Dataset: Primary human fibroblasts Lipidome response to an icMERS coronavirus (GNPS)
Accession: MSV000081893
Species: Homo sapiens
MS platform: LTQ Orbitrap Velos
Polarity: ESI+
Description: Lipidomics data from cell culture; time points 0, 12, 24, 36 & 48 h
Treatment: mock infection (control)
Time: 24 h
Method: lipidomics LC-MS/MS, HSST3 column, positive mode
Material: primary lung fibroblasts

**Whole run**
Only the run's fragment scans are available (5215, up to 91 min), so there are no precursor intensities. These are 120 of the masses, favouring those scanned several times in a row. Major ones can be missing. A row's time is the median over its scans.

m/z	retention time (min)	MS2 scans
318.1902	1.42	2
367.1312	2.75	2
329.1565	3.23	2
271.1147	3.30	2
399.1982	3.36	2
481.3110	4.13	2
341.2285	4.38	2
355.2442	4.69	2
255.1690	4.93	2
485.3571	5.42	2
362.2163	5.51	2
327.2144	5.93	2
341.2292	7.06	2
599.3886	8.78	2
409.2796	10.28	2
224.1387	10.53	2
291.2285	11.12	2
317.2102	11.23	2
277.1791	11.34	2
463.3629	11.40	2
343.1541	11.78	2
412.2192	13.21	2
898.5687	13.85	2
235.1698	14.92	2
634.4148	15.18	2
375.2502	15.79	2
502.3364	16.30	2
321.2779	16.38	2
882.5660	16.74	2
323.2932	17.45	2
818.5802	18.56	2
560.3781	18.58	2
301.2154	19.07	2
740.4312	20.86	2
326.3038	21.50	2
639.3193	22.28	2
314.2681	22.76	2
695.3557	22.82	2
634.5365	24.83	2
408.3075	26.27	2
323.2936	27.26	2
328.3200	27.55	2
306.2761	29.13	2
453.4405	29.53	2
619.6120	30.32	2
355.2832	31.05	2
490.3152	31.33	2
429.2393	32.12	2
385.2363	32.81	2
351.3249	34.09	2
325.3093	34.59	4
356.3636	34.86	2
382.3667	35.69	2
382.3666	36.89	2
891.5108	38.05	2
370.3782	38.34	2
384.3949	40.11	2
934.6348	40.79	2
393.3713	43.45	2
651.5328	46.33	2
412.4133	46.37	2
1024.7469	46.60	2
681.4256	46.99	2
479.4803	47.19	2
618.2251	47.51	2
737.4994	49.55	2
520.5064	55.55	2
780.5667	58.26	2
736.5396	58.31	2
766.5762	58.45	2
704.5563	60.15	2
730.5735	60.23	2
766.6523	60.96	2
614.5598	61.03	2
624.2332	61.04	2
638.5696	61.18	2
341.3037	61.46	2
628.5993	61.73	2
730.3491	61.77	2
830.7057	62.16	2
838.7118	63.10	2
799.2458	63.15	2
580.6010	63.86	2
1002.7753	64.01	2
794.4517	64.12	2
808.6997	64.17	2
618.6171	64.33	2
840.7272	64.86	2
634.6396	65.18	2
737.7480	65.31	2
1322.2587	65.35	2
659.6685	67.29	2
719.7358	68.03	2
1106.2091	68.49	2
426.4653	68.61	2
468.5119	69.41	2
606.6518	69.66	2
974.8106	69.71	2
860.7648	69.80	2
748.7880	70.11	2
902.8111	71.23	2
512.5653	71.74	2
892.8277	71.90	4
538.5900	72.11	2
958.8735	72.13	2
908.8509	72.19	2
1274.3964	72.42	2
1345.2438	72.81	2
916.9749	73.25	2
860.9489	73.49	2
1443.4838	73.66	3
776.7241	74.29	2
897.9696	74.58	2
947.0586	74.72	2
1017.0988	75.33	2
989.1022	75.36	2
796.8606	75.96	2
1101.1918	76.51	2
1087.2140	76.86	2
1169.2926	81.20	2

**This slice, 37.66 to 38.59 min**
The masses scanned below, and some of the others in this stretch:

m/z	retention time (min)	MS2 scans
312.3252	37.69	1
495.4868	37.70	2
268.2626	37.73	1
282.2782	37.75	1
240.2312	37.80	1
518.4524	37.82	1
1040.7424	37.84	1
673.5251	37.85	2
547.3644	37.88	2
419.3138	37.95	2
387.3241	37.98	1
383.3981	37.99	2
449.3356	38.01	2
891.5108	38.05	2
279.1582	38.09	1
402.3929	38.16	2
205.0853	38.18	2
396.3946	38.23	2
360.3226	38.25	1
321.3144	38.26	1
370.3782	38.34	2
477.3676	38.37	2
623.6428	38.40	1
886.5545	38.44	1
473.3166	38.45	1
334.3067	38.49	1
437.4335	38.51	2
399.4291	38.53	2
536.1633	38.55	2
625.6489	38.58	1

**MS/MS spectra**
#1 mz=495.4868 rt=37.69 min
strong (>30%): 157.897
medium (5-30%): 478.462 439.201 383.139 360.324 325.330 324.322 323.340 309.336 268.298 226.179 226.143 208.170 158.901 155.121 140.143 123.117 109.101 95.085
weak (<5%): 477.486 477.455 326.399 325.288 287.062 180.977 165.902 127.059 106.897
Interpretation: The ion is C31H63N2O2+. A better scan would help confirm this.

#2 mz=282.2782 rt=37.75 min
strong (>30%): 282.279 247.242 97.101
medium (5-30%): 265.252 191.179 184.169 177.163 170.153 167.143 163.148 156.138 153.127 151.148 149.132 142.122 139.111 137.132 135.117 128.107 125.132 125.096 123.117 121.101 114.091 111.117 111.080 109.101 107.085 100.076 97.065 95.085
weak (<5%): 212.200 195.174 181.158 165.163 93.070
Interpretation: C18H35NO, seen as [M+H]+: FA 18:1 amide. The chain is known only by its carbons and double bonds.
Peak formulas, by exact mass: 93.070 C7H9+; 95.085 C7H11+; 97.065 C6H9O+; 97.101 C7H13+; 100.076 C5H10NO+; 107.085 C8H11+; 109.101 C8H13+; 111.080 C7H11O+; 111.117 C8H15+; 114.091 C6H12NO+; 121.101 C9H13+; 123.117 C9H15+; 125.096 C8H13O+; 125.132 C9H17+; 128.107 C7H14NO+; 135.117 C10H15+; 137.132 C10H17+; 139.111 C9H15O+; 142.122 C8H16NO+; 149.132 C11H17+; 151.148 C11H19+; 153.127 C10H17O+; 156.138 C9H18NO+; 165.163 C12H21+; 167.143 C11H19O+; 170.153 C10H20NO+; 181.158 C12H21O+; 184.169 C11H22NO+; 195.174 C13H23O+; 212.200 C13H26NO+; 247.242 C18H31+; 265.252 C18H33O+; 282.279 C18H36NO+ (precursor)

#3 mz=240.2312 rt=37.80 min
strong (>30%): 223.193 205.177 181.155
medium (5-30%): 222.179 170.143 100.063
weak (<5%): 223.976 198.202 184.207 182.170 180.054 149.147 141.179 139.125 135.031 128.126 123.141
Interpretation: Ion formula probably C15H30NO+. Much of the strong signal is not assigned to this ion.

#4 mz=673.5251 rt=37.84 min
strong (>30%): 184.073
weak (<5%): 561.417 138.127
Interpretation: Lipid: SM 32:2;O2 (C37H73N2O6P, [M+H]+).
Peak formulas, by exact mass: 184.073 C5H15NO4P+

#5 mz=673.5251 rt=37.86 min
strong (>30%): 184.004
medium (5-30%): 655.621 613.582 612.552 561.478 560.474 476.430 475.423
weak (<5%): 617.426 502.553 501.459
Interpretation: The ion is C37H74N2O6P+. A better scan would help confirm this.

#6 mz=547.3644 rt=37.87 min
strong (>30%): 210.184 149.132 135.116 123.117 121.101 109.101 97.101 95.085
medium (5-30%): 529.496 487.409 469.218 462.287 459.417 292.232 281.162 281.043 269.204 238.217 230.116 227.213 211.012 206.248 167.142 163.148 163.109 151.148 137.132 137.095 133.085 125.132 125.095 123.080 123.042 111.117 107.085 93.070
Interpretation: Fragments with one fitting formula: 163.148 C12H19+, 151.148 C11H19+, 149.132 C11H17+, 137.132 C10H17+, 135.116 C10H15+, 125.132 C9H17+, 123.117 C9H15+, 123.080 C8H11O+, 121.101 C9H13+, 111.117 C8H15+, 109.101 C8H13+, 107.085 C8H11+, 97.101 C7H13+, 95.085 C7H11+, 93.070 C7H9+. Formula: undetermined. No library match.

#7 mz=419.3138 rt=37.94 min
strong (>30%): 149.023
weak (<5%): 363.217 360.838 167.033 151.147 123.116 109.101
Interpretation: C26H43O4+; most likely C26H42O4 as [M+H]+. No structure assigned. Class: Benzene and substituted derivatives.
Peak formulas, by exact mass: 123.116 C9H15+; 149.023 C8H5O3+

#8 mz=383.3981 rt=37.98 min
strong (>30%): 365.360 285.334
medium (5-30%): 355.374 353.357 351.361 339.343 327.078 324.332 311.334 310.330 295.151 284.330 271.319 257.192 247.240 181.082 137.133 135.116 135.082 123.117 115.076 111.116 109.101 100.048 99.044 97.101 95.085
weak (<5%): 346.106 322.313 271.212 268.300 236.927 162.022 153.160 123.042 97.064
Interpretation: Fragments with one fitting formula: 135.116 C10H15+, 123.117 C9H15+, 115.076 C6H11O2+, 111.116 C8H15+, 109.101 C8H13+, 99.044 C5H7O2+, 97.101 C7H13+, 95.085 C7H11+. Formula: undetermined. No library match.

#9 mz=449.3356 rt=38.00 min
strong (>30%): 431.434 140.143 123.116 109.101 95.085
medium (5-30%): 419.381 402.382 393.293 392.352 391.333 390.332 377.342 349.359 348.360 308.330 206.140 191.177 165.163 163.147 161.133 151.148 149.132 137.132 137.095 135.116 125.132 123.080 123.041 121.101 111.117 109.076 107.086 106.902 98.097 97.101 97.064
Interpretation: Fragments with one fitting formula: 165.163 C12H21+, 163.147 C12H19+, 161.133 C12H17+, 151.148 C11H19+, 149.132 C11H17+, 140.143 C9H18N+, 137.132 C10H17+, 125.132 C9H17+, 123.116 C9H15+, 123.080 C8H11O+, 121.101 C9H13+, 111.117 C8H15+, 109.101 C8H13+, 109.076 C6H9N2+, 107.086 C8H11+, 98.097 C6H12N+, 97.101 C7H13+, 95.085 C7H11+. Tentative formulas, best first: C26H45N2O4+ 0.50. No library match.

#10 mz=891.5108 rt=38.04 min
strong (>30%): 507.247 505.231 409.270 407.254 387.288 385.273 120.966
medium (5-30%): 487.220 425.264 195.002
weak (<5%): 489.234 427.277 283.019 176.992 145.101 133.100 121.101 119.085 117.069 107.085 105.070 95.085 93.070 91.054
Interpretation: C50H77NaO10P+; most likely C50H77O10P as [M+Na]+. No structure assigned.
Peak formulas, by exact mass: 195.002 C3H9NaO6P+; 385.273 C25H37O3+

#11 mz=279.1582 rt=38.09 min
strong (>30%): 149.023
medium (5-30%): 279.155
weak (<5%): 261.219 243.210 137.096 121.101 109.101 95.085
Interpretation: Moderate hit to Dibutyl phthalate, CCCCOC(=O)c1ccccc1C(=O)OCCCC; C16H22O4 as [M+H]+. The formula is firmer than the structure.
Peak formulas, by exact mass: 95.085 C7H11+; 109.101 C8H13+; 121.101 C9H13+; 137.096 C9H13O+; 149.023 C8H5O3+

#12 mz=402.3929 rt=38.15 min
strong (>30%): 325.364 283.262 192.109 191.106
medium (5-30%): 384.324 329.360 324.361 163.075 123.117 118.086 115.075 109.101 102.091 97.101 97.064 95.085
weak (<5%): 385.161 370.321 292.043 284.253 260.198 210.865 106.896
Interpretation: Fragments with one fitting formula: 123.117 C9H15+, 118.086 C5H12NO2+, 109.101 C8H13+, 102.091 C5H12NO+, 97.101 C7H13+, 95.085 C7H11+. Formula: undetermined. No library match.

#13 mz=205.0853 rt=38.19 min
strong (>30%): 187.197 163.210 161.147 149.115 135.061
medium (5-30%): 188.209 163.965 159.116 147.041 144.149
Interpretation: The ion is C12H13O3+. A better scan would help confirm this. Much of the strong signal is not assigned to this ion.

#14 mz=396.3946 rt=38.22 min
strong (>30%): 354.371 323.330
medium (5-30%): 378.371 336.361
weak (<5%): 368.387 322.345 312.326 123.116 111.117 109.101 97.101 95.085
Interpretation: Tentative formulas, best first: C24H50N3O+ 0.16. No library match.

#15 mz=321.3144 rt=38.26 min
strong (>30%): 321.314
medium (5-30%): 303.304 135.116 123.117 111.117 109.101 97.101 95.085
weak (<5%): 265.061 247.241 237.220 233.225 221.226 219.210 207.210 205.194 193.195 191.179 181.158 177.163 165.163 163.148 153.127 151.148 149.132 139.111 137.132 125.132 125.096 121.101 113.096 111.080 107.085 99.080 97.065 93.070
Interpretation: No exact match. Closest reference: Lactobacillic acid, CCCCCCC1CC1CCCCCCCCCC(=O)O ([M+H-H2O]+ 279.2682), shifted by +42.0470 (+C3H6). That gives C22H41O+.
Peak formulas, by exact mass: 93.070 C7H9+; 95.085 C7H11+; 97.065 C6H9O+; 97.101 C7H13+; 99.080 C6H11O+; 107.085 C8H11+; 109.101 C8H13+; 111.080 C7H11O+; 111.117 C8H15+; 113.096 C7H13O+; 121.101 C9H13+; 123.117 C9H15+; 125.096 C8H13O+; 125.132 C9H17+; 135.116 C10H15+; 137.132 C10H17+; 139.111 C9H15O+; 149.132 C11H17+; 151.148 C11H19+; 153.127 C10H17O+; 163.148 C12H19+; 165.163 C12H21+; 177.163 C13H21+; 181.158 C12H21O+; 191.179 C14H23+; 193.195 C14H25+; 205.194 C15H25+; 207.210 C15H27+; 219.210 C16H27+; 221.226 C16H29+; 233.225 C17H29+; 237.220 C16H29O+; 247.241 C18H31+; 303.304 C22H39+; 321.314 C22H41O+ (precursor)

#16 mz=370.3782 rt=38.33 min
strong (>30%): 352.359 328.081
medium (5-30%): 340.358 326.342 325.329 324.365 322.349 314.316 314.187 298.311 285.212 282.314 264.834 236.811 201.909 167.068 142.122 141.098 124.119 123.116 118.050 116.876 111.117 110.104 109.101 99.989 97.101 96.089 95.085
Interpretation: Precursor loses C4H8 to 314.316. Fragments with one fitting formula: 142.122 C8H16NO+, 123.116 C9H15+, 118.050 C4H8NO3+, 111.117 C8H15+, 109.101 C8H13+, 97.101 C7H13+, 95.085 C7H11+. Formula: undetermined. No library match.

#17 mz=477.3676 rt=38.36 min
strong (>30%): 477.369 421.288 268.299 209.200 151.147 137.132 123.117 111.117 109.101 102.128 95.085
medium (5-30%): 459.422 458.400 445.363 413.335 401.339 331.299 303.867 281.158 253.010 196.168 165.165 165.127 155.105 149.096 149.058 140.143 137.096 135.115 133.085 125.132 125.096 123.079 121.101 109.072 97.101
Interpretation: Fragments with one fitting formula: 151.147 C11H19+, 149.096 C10H13O+, 140.143 C9H18N+, 137.132 C10H17+, 137.096 C9H13O+, 125.132 C9H17+, 125.096 C8H13O+, 123.117 C9H15+, 121.101 C9H13+, 111.117 C8H15+, 109.101 C8H13+, 102.128 C6H16N+, 97.101 C7H13+, 95.085 C7H11+. Tentative formulas, best first: C28H49N2O4+ 0.48. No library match.

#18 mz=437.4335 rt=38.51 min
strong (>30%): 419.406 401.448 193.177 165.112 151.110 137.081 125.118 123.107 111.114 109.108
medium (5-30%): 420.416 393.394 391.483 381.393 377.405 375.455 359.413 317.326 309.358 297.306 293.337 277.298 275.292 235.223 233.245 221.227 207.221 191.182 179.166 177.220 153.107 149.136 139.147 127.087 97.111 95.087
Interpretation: The ion is C29H57O2+. A better scan would help confirm this. Much of the strong signal is not assigned to this ion.

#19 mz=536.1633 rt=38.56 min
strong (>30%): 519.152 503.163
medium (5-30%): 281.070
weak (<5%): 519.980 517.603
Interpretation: Likely siloxane background ion. A better scan would help confirm this.

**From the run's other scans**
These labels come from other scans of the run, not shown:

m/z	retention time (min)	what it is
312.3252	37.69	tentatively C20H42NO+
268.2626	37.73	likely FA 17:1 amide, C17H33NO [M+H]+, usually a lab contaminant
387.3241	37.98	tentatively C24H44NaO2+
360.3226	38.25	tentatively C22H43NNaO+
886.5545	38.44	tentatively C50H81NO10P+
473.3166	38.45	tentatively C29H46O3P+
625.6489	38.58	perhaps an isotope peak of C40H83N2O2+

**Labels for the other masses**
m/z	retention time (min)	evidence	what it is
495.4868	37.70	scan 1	probably C31H63N2O2+
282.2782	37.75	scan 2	putatively FA 18:1 amide, C18H35NO [M+H]+, usually a lab contaminant
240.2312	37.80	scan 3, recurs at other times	tentatively C15H30NO+ (the spectrum may be mixed) (perhaps background, or a peak's tail)
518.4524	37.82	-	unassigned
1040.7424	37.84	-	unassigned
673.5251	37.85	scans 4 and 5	SM 32:2;O2, C37H73N2O6P [M+H]+
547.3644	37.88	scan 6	unassigned
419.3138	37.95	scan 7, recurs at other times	probably C26H42O4 [M+H]+ (perhaps background, or a peak's tail)
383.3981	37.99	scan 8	unassigned
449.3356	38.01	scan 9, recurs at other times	unassigned (perhaps background, or a peak's tail)
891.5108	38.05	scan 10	probably C50H77O10P [M+Na]+
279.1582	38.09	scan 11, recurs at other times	tentatively Dibutyl phthalate or an isomer, C16H22O4 [M+H]+, usually a lab contaminant (perhaps background, or a peak's tail)
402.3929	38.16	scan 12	unassigned
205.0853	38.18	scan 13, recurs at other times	probably C12H13O3+ (the spectrum may be mixed) (perhaps background, or a peak's tail)
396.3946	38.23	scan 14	unassigned
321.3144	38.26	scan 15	C22H41O+
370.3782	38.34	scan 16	unassigned
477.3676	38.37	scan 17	unassigned
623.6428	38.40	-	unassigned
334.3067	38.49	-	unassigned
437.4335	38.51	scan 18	probably C29H57O2+ (the spectrum may be mixed)
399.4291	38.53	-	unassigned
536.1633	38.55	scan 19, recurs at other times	probably a siloxane background ion (perhaps background, or a peak's tail)